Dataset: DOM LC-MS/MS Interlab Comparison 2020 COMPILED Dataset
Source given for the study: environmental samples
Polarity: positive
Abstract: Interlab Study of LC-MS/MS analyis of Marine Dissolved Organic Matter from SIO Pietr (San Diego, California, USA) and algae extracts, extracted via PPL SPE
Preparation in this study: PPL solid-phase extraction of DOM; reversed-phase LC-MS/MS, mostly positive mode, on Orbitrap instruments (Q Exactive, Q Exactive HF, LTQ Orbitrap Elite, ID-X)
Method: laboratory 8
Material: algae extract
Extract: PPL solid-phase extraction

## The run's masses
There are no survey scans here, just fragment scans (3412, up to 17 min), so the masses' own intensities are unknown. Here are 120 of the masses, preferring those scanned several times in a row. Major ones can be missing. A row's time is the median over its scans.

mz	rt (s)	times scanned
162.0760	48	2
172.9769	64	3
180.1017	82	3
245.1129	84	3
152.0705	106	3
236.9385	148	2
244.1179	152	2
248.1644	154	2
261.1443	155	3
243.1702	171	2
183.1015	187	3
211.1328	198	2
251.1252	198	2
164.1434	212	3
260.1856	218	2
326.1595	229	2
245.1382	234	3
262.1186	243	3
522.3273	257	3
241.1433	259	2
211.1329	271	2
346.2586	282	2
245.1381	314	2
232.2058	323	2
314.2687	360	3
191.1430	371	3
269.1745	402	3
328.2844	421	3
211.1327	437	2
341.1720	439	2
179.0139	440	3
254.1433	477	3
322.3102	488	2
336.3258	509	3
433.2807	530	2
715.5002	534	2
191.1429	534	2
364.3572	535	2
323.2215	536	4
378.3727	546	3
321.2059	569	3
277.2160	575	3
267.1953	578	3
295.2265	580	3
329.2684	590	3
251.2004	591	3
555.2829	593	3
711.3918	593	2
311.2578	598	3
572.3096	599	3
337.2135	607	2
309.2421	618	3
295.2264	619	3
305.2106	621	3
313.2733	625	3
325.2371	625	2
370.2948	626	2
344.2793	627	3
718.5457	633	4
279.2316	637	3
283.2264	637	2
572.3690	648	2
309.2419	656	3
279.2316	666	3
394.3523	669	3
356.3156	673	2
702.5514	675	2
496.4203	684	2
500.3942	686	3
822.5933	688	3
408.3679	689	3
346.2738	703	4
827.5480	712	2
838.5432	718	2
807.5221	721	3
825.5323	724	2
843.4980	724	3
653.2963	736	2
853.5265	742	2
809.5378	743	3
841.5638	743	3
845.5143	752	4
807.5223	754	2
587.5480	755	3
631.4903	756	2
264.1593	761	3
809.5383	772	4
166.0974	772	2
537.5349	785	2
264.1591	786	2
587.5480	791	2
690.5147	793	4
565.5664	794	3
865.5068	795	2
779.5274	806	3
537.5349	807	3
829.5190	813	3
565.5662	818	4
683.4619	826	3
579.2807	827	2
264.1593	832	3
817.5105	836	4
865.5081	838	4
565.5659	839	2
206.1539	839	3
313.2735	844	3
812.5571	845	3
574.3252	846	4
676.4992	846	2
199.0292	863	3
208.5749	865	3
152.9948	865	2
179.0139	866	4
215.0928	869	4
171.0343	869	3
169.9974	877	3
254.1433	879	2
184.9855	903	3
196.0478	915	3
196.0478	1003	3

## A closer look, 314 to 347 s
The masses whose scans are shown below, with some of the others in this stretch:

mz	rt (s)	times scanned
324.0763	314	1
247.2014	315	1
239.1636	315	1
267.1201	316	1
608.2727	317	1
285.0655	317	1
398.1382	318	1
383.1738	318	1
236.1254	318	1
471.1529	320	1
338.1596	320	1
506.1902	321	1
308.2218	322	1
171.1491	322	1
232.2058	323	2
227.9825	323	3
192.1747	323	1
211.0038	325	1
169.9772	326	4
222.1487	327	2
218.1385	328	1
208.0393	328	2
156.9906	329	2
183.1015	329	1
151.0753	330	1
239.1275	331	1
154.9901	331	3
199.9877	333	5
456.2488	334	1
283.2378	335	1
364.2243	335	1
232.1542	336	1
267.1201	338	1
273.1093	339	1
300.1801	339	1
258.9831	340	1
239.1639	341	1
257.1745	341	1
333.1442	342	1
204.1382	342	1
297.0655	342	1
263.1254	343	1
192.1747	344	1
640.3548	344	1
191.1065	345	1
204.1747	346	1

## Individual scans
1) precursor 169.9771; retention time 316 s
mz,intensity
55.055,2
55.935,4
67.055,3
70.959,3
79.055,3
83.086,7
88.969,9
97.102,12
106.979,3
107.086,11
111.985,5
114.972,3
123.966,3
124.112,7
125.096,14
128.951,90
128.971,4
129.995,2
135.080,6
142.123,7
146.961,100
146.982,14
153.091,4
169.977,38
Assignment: Reads as inorganic or metal-containing ion. (p = 0.80)

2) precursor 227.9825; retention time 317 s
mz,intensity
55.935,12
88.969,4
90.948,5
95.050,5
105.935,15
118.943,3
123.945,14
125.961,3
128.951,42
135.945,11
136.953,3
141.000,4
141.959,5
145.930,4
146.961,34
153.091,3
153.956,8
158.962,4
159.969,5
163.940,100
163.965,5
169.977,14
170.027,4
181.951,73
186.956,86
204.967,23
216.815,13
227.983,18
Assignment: Reads as inorganic or metal-containing ion. (p = 0.80)

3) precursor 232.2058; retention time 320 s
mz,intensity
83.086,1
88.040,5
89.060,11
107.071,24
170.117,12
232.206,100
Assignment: Low-mass fragments fit 83.086 C6H11+.

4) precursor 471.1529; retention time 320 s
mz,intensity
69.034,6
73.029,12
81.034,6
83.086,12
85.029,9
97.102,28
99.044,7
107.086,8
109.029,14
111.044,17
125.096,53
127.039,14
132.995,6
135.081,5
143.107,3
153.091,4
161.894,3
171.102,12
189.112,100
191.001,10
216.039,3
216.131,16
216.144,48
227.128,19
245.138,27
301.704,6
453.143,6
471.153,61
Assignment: A weak lead: SQMG 9:1;O2, C18H32O13S, [M+H-H2O]+. (p = 0.76).
Peak formulas, by exact mass: 69.034 = C4H5O+ | 73.029 = C3H5O2+ | 81.034 = C5H5O+ | 83.086 = C6H11+ | 85.029 = C4H5O2+ | 97.102 = C7H13+ | 99.044 = C5H7O2+ | 107.086 = C8H11+ | 109.029 = C6H5O2+ | 111.044 = C6H7O2+ | 125.096 = C8H13O+ | 127.039 = C6H7O3+ | 132.995 = C4H5O3S+ | 135.081 = C9H11O+ | 153.091 = C9H13O2+ | 171.102 = C9H15O3+ | 189.112 = C9H17O4+ | 191.001 = C6H7O5S+ | 227.128 = C12H19O4+ | 245.138 = C12H21O5+ | 453.143 = C18H29O11S+ loss of H2O | 471.153 = C18H31O12S+ precursor

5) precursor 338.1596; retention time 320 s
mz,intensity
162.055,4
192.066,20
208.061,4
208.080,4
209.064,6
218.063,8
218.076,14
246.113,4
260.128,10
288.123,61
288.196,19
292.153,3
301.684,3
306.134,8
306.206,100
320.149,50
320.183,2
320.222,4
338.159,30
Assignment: Likely formula C17H23NO6 ([M+H]+, ion C17H24NO6+). (p = 0.96).
Peak formulas, by exact mass: 192.066 = C10H10NO3+ | 208.061 = C10H10NO4+ | 260.128 = C15H18NO3+ loss of C2H6O3 | 288.123 = C16H18NO4+ | 306.134 = C16H20NO5+ loss of CH4O | 320.149 = C17H22NO5+ loss of H2O | 338.159 = C17H24NO6+ precursor

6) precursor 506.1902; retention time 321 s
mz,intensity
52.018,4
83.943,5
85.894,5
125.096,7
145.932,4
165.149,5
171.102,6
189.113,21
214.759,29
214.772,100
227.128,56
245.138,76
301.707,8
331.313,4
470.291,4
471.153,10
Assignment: Comes out with scan 4, and the two masses fit one molecule, C18H32O13S, as [M+H-H2O]+ there and [M+NH4]+ here. Going by this scan only: Precursor loses H2O + NH3 to 471.153. Low-mass fragments fit 171.102 C9H15O3+, 125.096 C8H13O+.

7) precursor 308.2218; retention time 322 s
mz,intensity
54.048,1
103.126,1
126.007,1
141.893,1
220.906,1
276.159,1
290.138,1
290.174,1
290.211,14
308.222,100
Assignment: Composition C18H30NO3+; not identified further. (p = 0.98).
Peak formulas, by exact mass: 290.211 = C18H28NO2+ loss of H2O | 308.222 = C18H30NO3+ precursor
Structure candidates for C18H29NO3 [M+H]+, most likely first: O=C(O)CC1(CN2CC3(CCCCC3)CC2=O)CCCCC1, p=20% | 1-hydroxy-12-(5-hydroxy-6-methylpyridin-2-yl)dodecan-6-one, Cc1nc(CCCCCCC(=O)CCCCCO)ccc1O, p=6% | something else, p=74%

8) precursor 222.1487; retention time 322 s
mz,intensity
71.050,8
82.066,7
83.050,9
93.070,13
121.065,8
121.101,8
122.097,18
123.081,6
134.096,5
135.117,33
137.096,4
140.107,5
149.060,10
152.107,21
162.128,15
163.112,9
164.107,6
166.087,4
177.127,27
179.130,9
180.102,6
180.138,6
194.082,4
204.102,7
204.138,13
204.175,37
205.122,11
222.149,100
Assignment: Composition C13H20NO2+; not identified further. (p = 0.95).
Peak formulas, by exact mass: 71.050 = C4H7O+ | 82.066 = C5H8N+ | 83.050 = C5H7O+ | 93.070 = C7H9+ | 121.065 = C8H9O+ | 121.101 = C9H13+ | 122.097 = C8H12N+ | 123.081 = C8H11O+ loss of C5H9NO | 134.096 = C9H12N+ loss of C4H8O2 | 135.117 = C10H15+ loss of C3H5NO2 | 137.096 = C9H13O+ loss of C4H7NO | 140.107 = C8H14NO+ loss of C5H6O | 149.060 = C9H9O2+ loss of C4H11N | 152.107 = C9H14NO+ loss of C4H6O | 162.128 = C11H16N+ loss of C2H4O2 | 163.112 = C11H15O+ loss of C2H5NO | 164.107 = C10H14NO+ loss of C3H6O | 166.087 = C9H12NO2+ loss of C4H8 | 177.127 = C12H17O+ loss of CH3NO | 180.102 = C10H14NO2+ loss of C3H6 | 180.138 = C11H18NO+ loss of C2H2O | 204.138 = C13H18NO+ loss of H2O | 205.122 = C13H17O2+ loss of NH3 | 222.149 = C13H20NO2+ precursor

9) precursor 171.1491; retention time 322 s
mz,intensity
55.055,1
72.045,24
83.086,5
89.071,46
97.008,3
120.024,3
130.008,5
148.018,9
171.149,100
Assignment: Likely formula C9H18N2O ([M+H]+, ion C9H19N2O+). (p = 0.94).
Peak formulas, by exact mass: 72.045 = C3H6NO+ loss of C6H13N | 83.086 = C6H11+ loss of C3H8N2O | 89.071 = C3H9N2O+ loss of C6H10 | 171.149 = C9H19N2O+ precursor
Structure candidates for C9H18N2O [M+H]+, most likely first: 3-Cyclohexyl-1,1-dimethylurea, CN(C)C(=O)NC1CCCCC1, p=25% | something else, p=75%

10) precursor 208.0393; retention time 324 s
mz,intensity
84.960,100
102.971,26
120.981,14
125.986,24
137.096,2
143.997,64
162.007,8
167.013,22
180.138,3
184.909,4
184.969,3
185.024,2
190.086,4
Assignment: Reads as calcium adduct ion (CaC7H10N3O2+). (p = 0.80)

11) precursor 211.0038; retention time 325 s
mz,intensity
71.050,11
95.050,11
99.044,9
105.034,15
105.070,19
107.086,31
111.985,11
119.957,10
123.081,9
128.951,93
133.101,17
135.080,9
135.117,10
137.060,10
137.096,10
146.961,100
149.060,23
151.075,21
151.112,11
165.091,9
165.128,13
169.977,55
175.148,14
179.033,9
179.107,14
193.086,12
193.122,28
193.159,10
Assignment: Reads as iron adduct ion (FeC6H9N3O2+). (p = 0.72)

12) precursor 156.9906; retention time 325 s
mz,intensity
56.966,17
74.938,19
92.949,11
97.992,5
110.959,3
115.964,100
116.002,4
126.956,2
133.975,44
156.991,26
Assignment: Reads as inorganic or metal-containing ion. (p = 0.80)

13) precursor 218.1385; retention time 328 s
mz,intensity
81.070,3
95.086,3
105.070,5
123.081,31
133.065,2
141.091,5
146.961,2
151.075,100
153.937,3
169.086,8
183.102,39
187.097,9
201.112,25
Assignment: Composition C10H20NO4+; not identified further. (p = 1.00).
Peak formulas, by exact mass: 105.070 = C8H9+ | 123.081 = C8H11O+ | 141.091 = C8H13O2+ loss of C2H7NO2 | 151.075 = C9H11O2+ | 169.086 = C9H13O3+ | 183.102 = C10H15O3+ loss of H2O + NH3 | 187.097 = C9H15O4+ loss of CH5N | 201.112 = C10H17O4+ loss of NH3

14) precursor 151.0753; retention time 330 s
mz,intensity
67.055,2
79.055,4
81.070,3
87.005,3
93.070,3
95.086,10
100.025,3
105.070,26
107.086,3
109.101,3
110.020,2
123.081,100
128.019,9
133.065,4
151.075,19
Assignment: Composition C9H11O2+; not identified further. (p = 1.00).
Peak formulas, by exact mass: 95.086 = C7H11+ loss of C2O2 | 105.070 = C8H9+ loss of CH2O2 | 123.081 = C8H11O+ loss of CO | 133.065 = C9H9O+ loss of H2O | 151.075 = C9H11O2+ precursor

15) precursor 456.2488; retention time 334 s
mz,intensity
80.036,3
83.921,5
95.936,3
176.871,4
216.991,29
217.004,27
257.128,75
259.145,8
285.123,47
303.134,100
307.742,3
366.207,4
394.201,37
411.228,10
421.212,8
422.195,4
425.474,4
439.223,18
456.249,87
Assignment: Composition C25H34N3O5+; not identified further. (p = 0.99).
Peak formulas, by exact mass: 257.128 = C15H17N2O2+ | 259.145 = C15H19N2O2+ | 285.123 = C16H17N2O3+ | 303.134 = C16H19N2O4+ | 366.207 = C23H28NO3+ loss of C2H6N2O2 | 394.201 = C24H28NO4+ loss of CH6N2O | 411.228 = C24H31N2O4+ loss of CH3NO | 421.212 = C25H29N2O4+ loss of H2O + NH3 | 439.223 = C25H31N2O5+ loss of NH3 | 456.249 = C25H34N3O5+ precursor

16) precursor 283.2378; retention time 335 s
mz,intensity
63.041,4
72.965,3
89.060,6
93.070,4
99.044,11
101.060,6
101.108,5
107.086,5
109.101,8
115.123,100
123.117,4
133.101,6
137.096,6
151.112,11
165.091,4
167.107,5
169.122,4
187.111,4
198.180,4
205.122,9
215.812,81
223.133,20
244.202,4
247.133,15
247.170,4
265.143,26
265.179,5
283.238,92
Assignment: Ion formula probably C16H31N2O2+. This ion alone may not settle the call.

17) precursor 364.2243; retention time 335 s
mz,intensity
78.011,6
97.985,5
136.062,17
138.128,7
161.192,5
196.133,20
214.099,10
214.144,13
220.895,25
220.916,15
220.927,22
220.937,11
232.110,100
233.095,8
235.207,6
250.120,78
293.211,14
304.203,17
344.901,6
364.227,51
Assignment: Precursor loses C2H4O2 to 304.203. Low-mass fragments fit 138.128 C9H16N+, 136.062 C5H6N5+. Commonly read as 136.062 (protonated adenine), though other structures fit. Formula candidates: C17H35NO5P+, score 0.16.

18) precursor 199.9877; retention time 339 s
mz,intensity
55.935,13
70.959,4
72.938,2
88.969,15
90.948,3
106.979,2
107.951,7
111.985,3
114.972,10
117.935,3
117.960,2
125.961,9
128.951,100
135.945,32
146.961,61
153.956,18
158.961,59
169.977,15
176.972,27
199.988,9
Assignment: Reads as inorganic or metal-containing ion. (p = 0.80)

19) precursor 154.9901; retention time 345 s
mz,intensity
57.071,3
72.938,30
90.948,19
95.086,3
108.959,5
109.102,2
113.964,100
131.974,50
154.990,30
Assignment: Reads as inorganic or metal-containing ion. (p = 0.80)

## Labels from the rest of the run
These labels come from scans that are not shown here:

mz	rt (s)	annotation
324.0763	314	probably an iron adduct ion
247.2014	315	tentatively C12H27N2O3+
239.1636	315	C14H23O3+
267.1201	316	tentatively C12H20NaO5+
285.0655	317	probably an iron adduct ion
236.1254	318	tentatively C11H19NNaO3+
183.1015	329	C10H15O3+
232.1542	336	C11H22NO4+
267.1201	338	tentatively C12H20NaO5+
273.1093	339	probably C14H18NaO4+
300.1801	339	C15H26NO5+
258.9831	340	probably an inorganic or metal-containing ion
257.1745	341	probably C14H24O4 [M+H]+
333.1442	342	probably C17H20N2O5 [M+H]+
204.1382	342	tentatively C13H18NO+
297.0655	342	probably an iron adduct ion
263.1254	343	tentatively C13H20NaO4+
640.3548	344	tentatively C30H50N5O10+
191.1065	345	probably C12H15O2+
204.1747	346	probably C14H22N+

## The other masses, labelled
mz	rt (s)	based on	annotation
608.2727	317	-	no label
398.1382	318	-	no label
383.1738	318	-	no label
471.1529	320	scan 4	tentatively SQMG 9:1;O2, C18H32O13S [M+H-H2O]+
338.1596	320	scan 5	probably C17H23NO6 [M+H]+
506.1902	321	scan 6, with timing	probably [M+NH4]+ of the molecule that gives 471.1529 (tentatively SQMG 9:1;O2)
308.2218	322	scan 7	C18H30NO3+
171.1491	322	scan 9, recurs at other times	probably C9H18N2O [M+H]+ (perhaps background, or a peak's tail)
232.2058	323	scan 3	no label
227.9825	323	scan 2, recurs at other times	probably an inorganic or metal-containing ion (perhaps background, or a peak's tail)
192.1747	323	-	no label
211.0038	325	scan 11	probably an iron adduct ion
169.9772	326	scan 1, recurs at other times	probably an inorganic or metal-containing ion (perhaps background, or a peak's tail)
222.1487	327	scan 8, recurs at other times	C13H20NO2+ (perhaps background, or a peak's tail)
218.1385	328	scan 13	C10H20NO4+
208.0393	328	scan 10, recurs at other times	probably a calcium adduct ion (perhaps background, or a peak's tail)
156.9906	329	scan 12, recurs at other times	probably an inorganic or metal-containing ion (perhaps background, or a peak's tail)
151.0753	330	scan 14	C9H11O2+
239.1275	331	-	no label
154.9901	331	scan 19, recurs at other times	probably an inorganic or metal-containing ion (perhaps background, or a peak's tail)
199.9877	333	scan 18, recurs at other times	probably an inorganic or metal-containing ion (perhaps background, or a peak's tail)
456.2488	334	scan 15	C25H34N3O5+
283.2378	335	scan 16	tentatively C16H31N2O2+
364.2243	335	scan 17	no label
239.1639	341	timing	probably [M+H-H2O]+ of the molecule that gives 257.1745 (C14H24O4)
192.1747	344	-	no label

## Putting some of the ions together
- At 320 s, 2 masses probably come from one molecule, tentatively SQMG 9:1;O2 (C18H32O13S): 471.1529 [M+H-H2O]+ and 506.1902 [M+NH4]+.
- At 341 s, 2 masses probably come from one molecule, C14H24O4: 257.1745 [M+H]+ and 239.1639 [M+H-H2O]+.